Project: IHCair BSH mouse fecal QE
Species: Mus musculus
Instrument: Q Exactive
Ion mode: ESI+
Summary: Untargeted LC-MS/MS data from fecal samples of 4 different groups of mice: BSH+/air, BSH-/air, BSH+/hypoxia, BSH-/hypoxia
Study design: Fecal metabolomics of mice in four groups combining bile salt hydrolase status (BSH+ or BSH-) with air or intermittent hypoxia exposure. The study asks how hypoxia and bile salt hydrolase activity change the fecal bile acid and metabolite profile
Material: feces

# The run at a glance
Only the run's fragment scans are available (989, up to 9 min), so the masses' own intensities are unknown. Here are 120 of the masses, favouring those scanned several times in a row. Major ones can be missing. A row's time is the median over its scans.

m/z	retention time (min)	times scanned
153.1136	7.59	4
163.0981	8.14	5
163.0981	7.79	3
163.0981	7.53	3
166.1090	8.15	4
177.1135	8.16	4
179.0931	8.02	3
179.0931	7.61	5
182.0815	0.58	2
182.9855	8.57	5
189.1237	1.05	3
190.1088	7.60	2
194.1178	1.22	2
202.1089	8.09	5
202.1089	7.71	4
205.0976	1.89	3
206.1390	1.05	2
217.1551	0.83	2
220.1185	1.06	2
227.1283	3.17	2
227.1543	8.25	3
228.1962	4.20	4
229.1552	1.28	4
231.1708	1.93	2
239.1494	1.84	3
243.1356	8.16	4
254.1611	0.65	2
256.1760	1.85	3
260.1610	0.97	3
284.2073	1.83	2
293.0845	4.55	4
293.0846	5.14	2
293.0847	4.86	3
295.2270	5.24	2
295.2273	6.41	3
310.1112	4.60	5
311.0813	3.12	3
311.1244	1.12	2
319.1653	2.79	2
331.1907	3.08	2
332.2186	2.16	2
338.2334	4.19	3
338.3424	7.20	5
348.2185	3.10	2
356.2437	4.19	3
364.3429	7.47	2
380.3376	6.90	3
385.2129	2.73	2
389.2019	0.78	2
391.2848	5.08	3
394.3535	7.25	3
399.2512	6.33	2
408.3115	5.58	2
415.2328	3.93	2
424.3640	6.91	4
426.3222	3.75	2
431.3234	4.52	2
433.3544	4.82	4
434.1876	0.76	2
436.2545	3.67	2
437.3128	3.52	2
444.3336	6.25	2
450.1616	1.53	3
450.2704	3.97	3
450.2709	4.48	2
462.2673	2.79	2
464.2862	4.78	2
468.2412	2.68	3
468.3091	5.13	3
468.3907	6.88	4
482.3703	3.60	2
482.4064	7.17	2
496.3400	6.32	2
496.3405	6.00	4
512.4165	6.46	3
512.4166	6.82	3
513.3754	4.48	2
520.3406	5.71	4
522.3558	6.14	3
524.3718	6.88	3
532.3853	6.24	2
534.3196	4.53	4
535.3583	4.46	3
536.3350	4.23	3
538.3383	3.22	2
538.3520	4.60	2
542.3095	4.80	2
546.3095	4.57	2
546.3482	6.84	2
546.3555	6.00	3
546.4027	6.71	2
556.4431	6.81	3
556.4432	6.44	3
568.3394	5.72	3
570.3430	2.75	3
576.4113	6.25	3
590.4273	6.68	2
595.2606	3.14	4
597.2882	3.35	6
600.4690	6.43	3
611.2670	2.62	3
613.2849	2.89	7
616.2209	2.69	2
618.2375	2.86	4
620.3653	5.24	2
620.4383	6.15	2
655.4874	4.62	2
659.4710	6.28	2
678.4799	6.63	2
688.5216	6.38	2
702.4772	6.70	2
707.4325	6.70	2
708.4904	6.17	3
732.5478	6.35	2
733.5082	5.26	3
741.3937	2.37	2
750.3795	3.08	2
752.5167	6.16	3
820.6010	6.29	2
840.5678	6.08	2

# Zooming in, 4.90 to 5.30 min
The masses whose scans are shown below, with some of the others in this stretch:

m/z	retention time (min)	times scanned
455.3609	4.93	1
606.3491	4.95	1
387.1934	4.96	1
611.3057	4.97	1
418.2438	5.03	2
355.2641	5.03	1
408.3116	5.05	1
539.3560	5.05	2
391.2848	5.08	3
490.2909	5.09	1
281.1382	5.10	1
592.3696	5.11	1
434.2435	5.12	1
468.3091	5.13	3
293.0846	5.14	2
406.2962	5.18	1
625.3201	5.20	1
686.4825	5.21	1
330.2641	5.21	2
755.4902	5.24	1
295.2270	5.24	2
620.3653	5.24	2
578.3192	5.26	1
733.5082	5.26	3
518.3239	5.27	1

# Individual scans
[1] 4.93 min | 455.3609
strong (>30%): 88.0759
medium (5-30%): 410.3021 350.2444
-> Formula candidates: C24H47N4O4+ 0.11. Mass differences fit C2H7N to 410.3021. Fragments with one fitting formula: 88.0759 C4H10NO+.

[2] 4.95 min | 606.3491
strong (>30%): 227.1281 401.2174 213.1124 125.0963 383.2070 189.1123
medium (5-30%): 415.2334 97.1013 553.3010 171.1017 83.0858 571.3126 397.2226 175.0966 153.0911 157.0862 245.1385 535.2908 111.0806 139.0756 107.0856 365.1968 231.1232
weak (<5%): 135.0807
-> Tentative composition C29H52NO12+.
Peak assignments: 83.0858 C6H11+ | 97.1013 C7H13+ | 107.0856 C8H11+ | 111.0806 C7H11O+ | 125.0963 C8H13O+ | 135.0807 C9H11O+ | 139.0756 C8H11O2+ | 153.0911 C9H13O2+ | 157.0862 C8H13O3+ | 171.1017 C9H15O3+ | 175.0966 C8H15O4+ | 189.1123 C9H17O4+ | 213.1124 C11H17O4+ | 227.1281 C12H19O4+ | 231.1232 C11H19O5+ | 245.1385 C12H21O5+ | 383.2070 C20H31O7+ | 397.2226 C21H33O7+ | 401.2174 C20H33O8+ | 415.2334 C21H35O8+ (loss of C8H17NO4) | 535.2908 C29H43O9+ | 553.3010 C29H45O10+ (loss of 2 H2O + NH3) | 571.3126 C29H47O11+ (loss of H2O + NH3)

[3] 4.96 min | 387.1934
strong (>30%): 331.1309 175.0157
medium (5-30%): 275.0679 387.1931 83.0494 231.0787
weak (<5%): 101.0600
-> Tentative composition C21H27N2O5+.

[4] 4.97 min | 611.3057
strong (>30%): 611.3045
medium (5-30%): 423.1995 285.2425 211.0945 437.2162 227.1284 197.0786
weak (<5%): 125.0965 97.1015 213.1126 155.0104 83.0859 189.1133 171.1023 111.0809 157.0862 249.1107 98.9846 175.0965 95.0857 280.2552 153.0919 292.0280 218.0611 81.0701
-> Tentative composition C29H48NaO12+.
Peak assignments: 81.0701 C6H9+ | 83.0859 C6H11+ | 95.0857 C7H11+ | 97.1015 C7H13+ | 111.0809 C7H11O+ | 125.0965 C8H13O+ | 153.0919 C9H13O2+ | 157.0862 C8H13O3+ | 171.1023 C9H15O3+ | 175.0965 C8H15O4+ | 189.1133 C9H17O4+ | 197.0786 C8H14NaO4+ | 211.0945 C9H16NaO4+ | 213.1126 C11H17O4+ | 227.1284 C12H19O4+ | 249.1107 C12H18NaO4+ | 285.2425 C17H33O3+ | 423.1995 C20H32NaO8+ (loss of C9H16O4) | 611.3045 C29H48NaO12+ precursor

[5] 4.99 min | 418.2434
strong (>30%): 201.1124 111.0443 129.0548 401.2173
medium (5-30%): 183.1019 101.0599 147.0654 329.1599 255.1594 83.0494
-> Ion formula C20H36NO8+; adduct and structure open. (p = 1.00).
Peak assignments: 83.0494 C5H7O+ | 101.0599 C5H9O2+ | 111.0443 C6H7O2+ | 129.0548 C6H9O3+ | 147.0654 C6H11O4+ | 183.1019 C10H15O3+ | 201.1124 C10H17O4+ | 255.1594 C14H23O4+ (loss of C6H13NO4) | 329.1599 C16H25O7+ (loss of C4H11NO) | 401.2173 C20H33O8+ (loss of NH3)

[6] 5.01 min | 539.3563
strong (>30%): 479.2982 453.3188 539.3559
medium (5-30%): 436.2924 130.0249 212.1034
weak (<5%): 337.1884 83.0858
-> Tentative composition C26H47N6O6+. (p = 0.50).
Peak assignments: 83.0858 C6H11+ | 130.0249 C3H4N3O3+ | 212.1034 C9H14N3O3+ | 337.1884 C16H25N4O4+ | 436.2924 C22H38N5O4+ (loss of C4H9NO2) | 453.3188 C22H41N6O4+ (loss of C4H6O2) | 479.2982 C23H39N6O5+ (loss of C3H8O) | 539.3559 C26H47N6O6+ precursor

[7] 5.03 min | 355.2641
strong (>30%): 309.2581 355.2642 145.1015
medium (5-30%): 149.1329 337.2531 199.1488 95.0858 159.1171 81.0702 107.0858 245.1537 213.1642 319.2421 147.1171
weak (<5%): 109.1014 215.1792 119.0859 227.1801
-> Ion formula C24H35O2+; adduct and structure open. (p = 1.00). Likely class: Steroids and steroid derivatives. May be an in-source fragment.
Peak assignments: 81.0702 C6H9+ | 95.0858 C7H11+ | 107.0858 C8H11+ | 109.1014 C8H13+ | 119.0859 C9H11+ | 145.1015 C11H13+ | 147.1171 C11H15+ | 149.1329 C11H17+ | 159.1171 C12H15+ (loss of C12H20O2) | 199.1488 C15H19+ (loss of C9H16O2) | 213.1642 C16H21+ (loss of C8H14O2) | 215.1792 C16H23+ (loss of C8H12O2) | 227.1801 C17H23+ (loss of C7H12O2) | 245.1537 C16H21O2+ (loss of C8H14) | 309.2581 C23H33+ (loss of CH2O2) | 319.2421 C24H31+ (loss of 2 H2O) | 337.2531 C24H33O+ (loss of H2O) | 355.2642 C24H35O2+ precursor

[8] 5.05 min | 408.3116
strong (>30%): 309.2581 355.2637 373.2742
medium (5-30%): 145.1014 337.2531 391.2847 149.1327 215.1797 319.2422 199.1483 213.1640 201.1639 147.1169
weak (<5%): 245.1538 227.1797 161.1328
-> Level 3: C24H38O4 | [M+NH4]+ | 12-Ketolithocholic acid or isomer | CC(CCC(=O)O)C1CCC2C3CCC4CC(O)CCC4(C)C3CC(=O)C12C. Compound class: Lipids and lipid-like molecules > Steroids and steroid derivatives.
Peak assignments: 145.1014 C11H13+ | 147.1169 C11H15+ | 149.1327 C11H17+ | 161.1328 C12H17+ | 199.1483 C15H19+ | 201.1639 C15H21+ | 213.1640 C16H21+ | 215.1797 C16H23+ (loss of C8H19NO4) | 309.2581 C23H33+ | 337.2531 C24H33O+ | 355.2637 C24H35O2+ (loss of 2 H2O + NH3) | 373.2742 C24H37O3+ (loss of H2O + NH3) | 391.2847 C24H39O4+ (loss of NH3)

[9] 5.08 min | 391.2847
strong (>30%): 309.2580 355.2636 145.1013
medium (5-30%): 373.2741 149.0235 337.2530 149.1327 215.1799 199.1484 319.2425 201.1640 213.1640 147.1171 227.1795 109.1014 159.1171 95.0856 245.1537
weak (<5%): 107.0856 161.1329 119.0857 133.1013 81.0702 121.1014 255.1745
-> Elutes with scan 8, and the two masses fit one molecule, C24H38O4, as [M+NH4]+ there and [M+H]+ here. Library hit: 12-Ketolithocholic acid; C24H38O4; [M+H]+; CC(CCC(=O)O)C1CCC2C3CCC4CC(O)CCC4(C)C3CC(=O)C12C. No standard was run, so an isomer is possible.
Peak assignments: 81.0702 C6H9+ | 95.0856 C7H11+ | 107.0856 C8H11+ | 109.1014 C8H13+ | 119.0857 C9H11+ | 121.1014 C9H13+ | 133.1013 C10H13+ | 145.1013 C11H13+ | 147.1171 C11H15+ | 149.1327 C11H17+ | 159.1171 C12H15+ | 161.1329 C12H17+ | 199.1484 C15H19+ (loss of C9H20O4) | 201.1640 C15H21+ (loss of C9H18O4) | 213.1640 C16H21+ (loss of C8H18O4) | 215.1799 C16H23+ (loss of C8H16O4) | 227.1795 C17H23+ (loss of C7H16O4) | 245.1537 C16H21O2+ (loss of C8H18O2) | 309.2580 C23H33+ | 319.2425 C24H31+ | 337.2530 C24H33O+ (loss of 3 H2O) | 355.2636 C24H35O2+ (loss of 2 H2O) | 373.2741 C24H37O3+ (loss of H2O)

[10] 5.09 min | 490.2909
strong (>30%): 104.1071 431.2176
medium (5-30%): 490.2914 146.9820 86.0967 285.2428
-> Lipid LPC 14:0 (C22H46NO7P, [M+Na]+), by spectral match. Branching and the place of the chain on the backbone are not determined.
Peak assignments: 86.0967 C5H12N+ | 104.1071 C5H14NO+ | 146.9820 C2H5NaO4P+ | 285.2428 C17H33O3+ | 431.2176 C19H37NaO7P+ (loss of C3H9N) | 490.2914 C22H46NNaO7P+ precursor

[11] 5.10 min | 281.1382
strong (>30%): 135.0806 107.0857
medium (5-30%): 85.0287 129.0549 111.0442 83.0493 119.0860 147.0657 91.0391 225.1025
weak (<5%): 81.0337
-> Ion formula C15H21O5+; adduct and structure open. (p = 0.99).
Peak assignments: 81.0337 C5H5O+ | 83.0493 C5H7O+ (loss of C10H14O4) | 85.0287 C4H5O2+ (loss of C11H16O3) | 91.0391 C3H7O3+ (loss of C12H14O2) | 107.0857 C8H11+ (loss of C7H10O5) | 111.0442 C6H7O2+ (loss of C9H14O3) | 119.0860 C9H11+ (loss of C6H10O5) | 129.0549 C6H9O3+ (loss of C9H12O2) | 135.0806 C9H11O+ (loss of C6H10O4) | 147.0657 C6H11O4+ (loss of C9H10O)
Possible structures for C15H22O6 [M+H-H2O]+ (probability): Cc1ccc(C2OC(CO)C(O)C(C(O)CO)O2)cc1C (9%) | Cc1ccc(C2OCC(O)C(C(O)C(O)CO)O2)c(C)c1 (5%) | not listed (86%)

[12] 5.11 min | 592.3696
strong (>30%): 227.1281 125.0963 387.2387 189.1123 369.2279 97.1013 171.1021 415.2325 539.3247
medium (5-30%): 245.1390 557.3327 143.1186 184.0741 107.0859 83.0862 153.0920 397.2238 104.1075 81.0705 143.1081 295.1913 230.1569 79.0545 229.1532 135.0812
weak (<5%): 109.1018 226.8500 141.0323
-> C29H54NO11+; most likely C29H50O11 as [M+NH4]+. No structure assigned. (p = 0.98).
Peak assignments: 79.0545 C6H7+ | 81.0705 C6H9+ | 83.0862 C6H11+ | 97.1013 C7H13+ | 107.0859 C8H11+ | 109.1018 C8H13+ | 125.0963 C8H13O+ | 135.0812 C9H11O+ | 153.0920 C9H13O2+ | 171.1021 C9H15O3+ | 189.1123 C9H17O4+ | 227.1281 C12H19O4+ | 245.1390 C12H21O5+ | 295.1913 C17H27O4+ | 369.2279 C20H33O6+ | 387.2387 C20H35O7+ | 415.2325 C21H35O8+ (loss of C8H19NO3) | 557.3327 C29H49O10+ (loss of H2O + NH3)

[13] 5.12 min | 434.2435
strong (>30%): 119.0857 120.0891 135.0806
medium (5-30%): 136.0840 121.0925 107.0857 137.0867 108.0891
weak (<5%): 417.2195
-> Formula candidates: C26H32N3O3+ 0.41. Fragments with one fitting formula: 135.0806 C9H11O+, 119.0857 C9H11+, 107.0857 C8H11+.

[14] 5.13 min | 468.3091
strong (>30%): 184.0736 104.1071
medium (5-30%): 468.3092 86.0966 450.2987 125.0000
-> Appears at about the same time as scan 10, and together they fit one molecule, C22H46NO7P, as [M+Na]+ there and [M+H]+ here. Level 3: LPC 14:0 | C22H46NO7P | [M+H]+. Branching and the place of the chain on the backbone are not determined.
Peak assignments: 86.0966 C5H12N+ | 104.1071 C5H14NO+ | 125.0000 C2H6O4P+ | 184.0736 C5H15NO4P+ | 450.2987 C22H45NO6P+ (loss of H2O) | 468.3092 C22H47NO7P+ precursor

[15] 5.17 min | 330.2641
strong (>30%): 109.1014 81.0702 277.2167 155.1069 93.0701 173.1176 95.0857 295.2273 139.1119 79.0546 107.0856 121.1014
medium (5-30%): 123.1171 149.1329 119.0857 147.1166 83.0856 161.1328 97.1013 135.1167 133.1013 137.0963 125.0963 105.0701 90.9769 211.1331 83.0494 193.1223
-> Ion formula C18H36NO4+; adduct and structure open. (p = 1.00).
Peak assignments: 79.0546 C6H7+ | 81.0702 C6H9+ | 83.0494 C5H7O+ | 83.0856 C6H11+ | 93.0701 C7H9+ | 95.0857 C7H11+ | 97.1013 C7H13+ | 105.0701 C8H9+ | 107.0856 C8H11+ | 109.1014 C8H13+ | 119.0857 C9H11+ | 121.1014 C9H13+ | 123.1171 C9H15+ | 125.0963 C8H13O+ | 133.1013 C10H13+ | 135.1167 C10H15+ | 137.0963 C9H13O+ | 139.1119 C9H15O+ (loss of C9H21NO3) | 147.1166 C11H15+ | 149.1329 C11H17+ | 155.1069 C9H15O2+ (loss of C9H21NO2) | 161.1328 C12H17+ | 173.1176 C9H17O3+ (loss of C9H19NO) | 277.2167 C18H29O2+ (loss of 2 H2O + NH3) | 295.2273 C18H31O3+ (loss of H2O + NH3)

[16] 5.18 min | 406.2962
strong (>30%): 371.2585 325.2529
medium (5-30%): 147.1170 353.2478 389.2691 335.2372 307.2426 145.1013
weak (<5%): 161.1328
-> Ion formula C24H40NO4+; adduct and structure open. (p = 1.00).
Peak assignments: 145.1013 C11H13+ | 147.1170 C11H15+ | 161.1328 C12H17+ | 307.2426 C23H31+ | 325.2529 C23H33O+ | 335.2372 C24H31O+ | 353.2478 C24H33O2+ (loss of 2 H2O + NH3) | 371.2585 C24H35O3+ (loss of H2O + NH3) | 389.2691 C24H37O4+ (loss of NH3)

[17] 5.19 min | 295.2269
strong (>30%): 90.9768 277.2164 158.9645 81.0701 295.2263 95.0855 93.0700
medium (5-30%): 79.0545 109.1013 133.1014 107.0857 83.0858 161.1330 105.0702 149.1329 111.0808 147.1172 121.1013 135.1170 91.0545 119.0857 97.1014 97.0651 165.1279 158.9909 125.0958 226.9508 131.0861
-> Ion formula C18H31O3+; adduct and structure open. (p = 1.00).
Peak assignments: 79.0545 C6H7+ | 81.0701 C6H9+ | 83.0858 C6H11+ | 91.0545 C7H7+ | 93.0700 C7H9+ | 95.0855 C7H11+ | 97.0651 C6H9O+ (loss of C12H22O2) | 97.1014 C7H13+ (loss of C11H18O3) | 105.0702 C8H9+ (loss of C10H22O3) | 107.0857 C8H11+ (loss of C10H20O3) | 109.1013 C8H13+ (loss of C10H18O3) | 111.0808 C7H11O+ (loss of C11H20O2) | 119.0857 C9H11+ (loss of C9H20O3) | 121.1013 C9H13+ (loss of C9H18O3) | 125.0958 C8H13O+ (loss of C10H18O2) | 131.0861 C10H11+ | 133.1014 C10H13+ (loss of C8H18O3) | 135.1170 C10H15+ (loss of C8H16O3) | 147.1172 C11H15+ (loss of C7H16O3) | 149.1329 C11H17+ (loss of C7H14O3) | 161.1330 C12H17+ (loss of C6H14O3) | 165.1279 C11H17O+ (loss of C7H14O2) | 277.2164 C18H29O2+ (loss of H2O) | 295.2263 C18H31O3+ precursor

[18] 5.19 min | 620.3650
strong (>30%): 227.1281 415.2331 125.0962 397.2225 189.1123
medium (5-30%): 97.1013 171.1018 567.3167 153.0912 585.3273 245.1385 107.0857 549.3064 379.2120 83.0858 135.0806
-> Tentative composition C30H54NO12+.
Peak assignments: 83.0858 C6H11+ | 97.1013 C7H13+ | 107.0857 C8H11+ | 125.0962 C8H13O+ | 135.0806 C9H11O+ | 153.0912 C9H13O2+ | 171.1018 C9H15O3+ | 189.1123 C9H17O4+ | 227.1281 C12H19O4+ | 245.1385 C12H21O5+ | 397.2225 C21H33O7+ | 415.2331 C21H35O8+ | 549.3064 C30H45O9+ | 567.3167 C30H47O10+ (loss of 2 H2O + NH3) | 585.3273 C30H49O11+ (loss of H2O + NH3)

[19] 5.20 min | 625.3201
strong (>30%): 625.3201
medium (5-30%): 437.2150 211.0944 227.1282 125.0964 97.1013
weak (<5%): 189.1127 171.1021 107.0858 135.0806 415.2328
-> Tentative composition C30H50NaO12+.
Peak assignments: 97.1013 C7H13+ | 107.0858 C8H11+ | 125.0964 C8H13O+ | 135.0806 C9H11O+ | 171.1021 C9H15O3+ | 189.1127 C9H17O4+ | 211.0944 C9H16NaO4+ | 227.1282 C12H19O4+ | 415.2328 C21H35O8+ | 437.2150 C21H34NaO8+ (loss of C9H16O4) | 625.3201 C30H50NaO12+ precursor

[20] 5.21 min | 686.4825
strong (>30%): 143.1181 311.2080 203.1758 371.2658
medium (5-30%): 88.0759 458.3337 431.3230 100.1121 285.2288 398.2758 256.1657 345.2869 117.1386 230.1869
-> Fragments with one fitting formula: 143.1181 C7H15N2O+, 117.1386 C6H17N2+, 100.1121 C6H14N+, 88.0759 C4H10NO+.

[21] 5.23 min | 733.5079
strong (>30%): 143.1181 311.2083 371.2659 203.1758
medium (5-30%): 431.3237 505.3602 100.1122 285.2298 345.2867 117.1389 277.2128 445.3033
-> Formula candidates: C35H69N6O10+ 0.11. Fragments with one fitting formula: 143.1181 C7H15N2O+, 117.1389 C6H17N2+, 100.1122 C6H14N+.

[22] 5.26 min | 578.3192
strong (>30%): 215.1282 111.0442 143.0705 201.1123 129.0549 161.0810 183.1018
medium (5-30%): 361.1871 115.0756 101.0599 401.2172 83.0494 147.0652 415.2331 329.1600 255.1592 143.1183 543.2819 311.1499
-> C27H48NO12+; most likely C27H44O12 as [M+NH4]+. No structure assigned. (p = 0.97). Likely class: Carboxylic acids and derivatives.
Peak assignments: 83.0494 C5H7O+ | 101.0599 C5H9O2+ | 111.0442 C6H7O2+ | 115.0756 C6H11O2+ | 129.0549 C6H9O3+ | 143.0705 C7H11O3+ | 147.0652 C6H11O4+ | 161.0810 C7H13O4+ | 183.1018 C10H15O3+ | 201.1123 C10H17O4+ | 215.1282 C11H19O4+ | 255.1592 C14H23O4+ | 311.1499 C16H23O6+ | 329.1600 C16H25O7+ | 361.1871 C17H29O8+ | 401.2172 C20H33O8+ (loss of C7H15NO4) | 415.2331 C21H35O8+ (loss of C6H13NO4) | 543.2819 C27H43O11+ (loss of H2O + NH3)
Possible structures for C27H44O12 [M+NH4]+ (probability): COC(=O)CCCCC(=O)OCCCCOC(=O)CCCCC(=O)OCCCCOC(=O)CCCCC(=O)O (in silico) (15%) | not listed (85%)

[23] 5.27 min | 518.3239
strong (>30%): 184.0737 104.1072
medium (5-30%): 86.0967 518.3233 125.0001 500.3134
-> Lipid: LPC 18:3 (C26H48NO7P, [M+H]+).
Peak assignments: 86.0967 C5H12N+ | 104.1072 C5H14NO+ | 125.0001 C2H6O4P+ | 184.0737 C5H15NO4P+ | 500.3134 C26H47NO6P+ (loss of H2O) | 518.3233 C26H49NO7P+ precursor

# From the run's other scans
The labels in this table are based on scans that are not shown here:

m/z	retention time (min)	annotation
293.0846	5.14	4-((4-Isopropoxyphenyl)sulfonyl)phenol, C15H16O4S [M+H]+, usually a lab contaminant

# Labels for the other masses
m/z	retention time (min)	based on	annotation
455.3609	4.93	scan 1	unknown
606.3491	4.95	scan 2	tentatively C29H52NO12+
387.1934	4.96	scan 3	tentatively C21H27N2O5+
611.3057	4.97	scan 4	tentatively C29H48NaO12+
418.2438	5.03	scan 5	C20H36NO8+
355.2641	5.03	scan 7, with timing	probably [M+H-2H2O]+ of the molecule that gives 391.2848 (putatively 12-Ketolithocholic acid)
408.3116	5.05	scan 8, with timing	probably [M+NH4]+ of the molecule that gives 391.2848 (putatively 12-Ketolithocholic acid)
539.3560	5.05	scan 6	tentatively C26H47N6O6+
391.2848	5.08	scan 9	putatively 12-Ketolithocholic acid, C24H38O4 [M+H]+
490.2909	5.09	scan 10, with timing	probably [M+Na]+ of the molecule that gives 468.3091 (LPC 14:0)
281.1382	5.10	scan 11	C15H21O5+
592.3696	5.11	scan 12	probably C29H50O11 [M+NH4]+
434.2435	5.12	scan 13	unknown
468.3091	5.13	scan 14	LPC 14:0, C22H46NO7P [M+H]+
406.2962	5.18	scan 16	C24H40NO4+
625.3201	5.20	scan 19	tentatively C30H50NaO12+
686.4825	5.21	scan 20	unknown
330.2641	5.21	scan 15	C18H36NO4+
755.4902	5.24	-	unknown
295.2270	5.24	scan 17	C18H31O3+
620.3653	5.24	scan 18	tentatively C30H54NO12+
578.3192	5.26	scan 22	probably C27H44O12 [M+NH4]+
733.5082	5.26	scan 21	unknown
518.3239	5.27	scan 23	LPC 18:3, C26H48NO7P [M+H]+

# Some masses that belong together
- At 5.08 min, 3 masses probably come from one molecule, putatively 12-Ketolithocholic acid (C24H38O4): 391.2848 [M+H]+, 408.3116 [M+NH4]+ and 355.2641 [M+H-2H2O]+.
- At 5.13 min, 2 masses probably come from one molecule, LPC 14:0 (C22H46NO7P): 468.3091 [M+H]+ and 490.2909 [M+Na]+.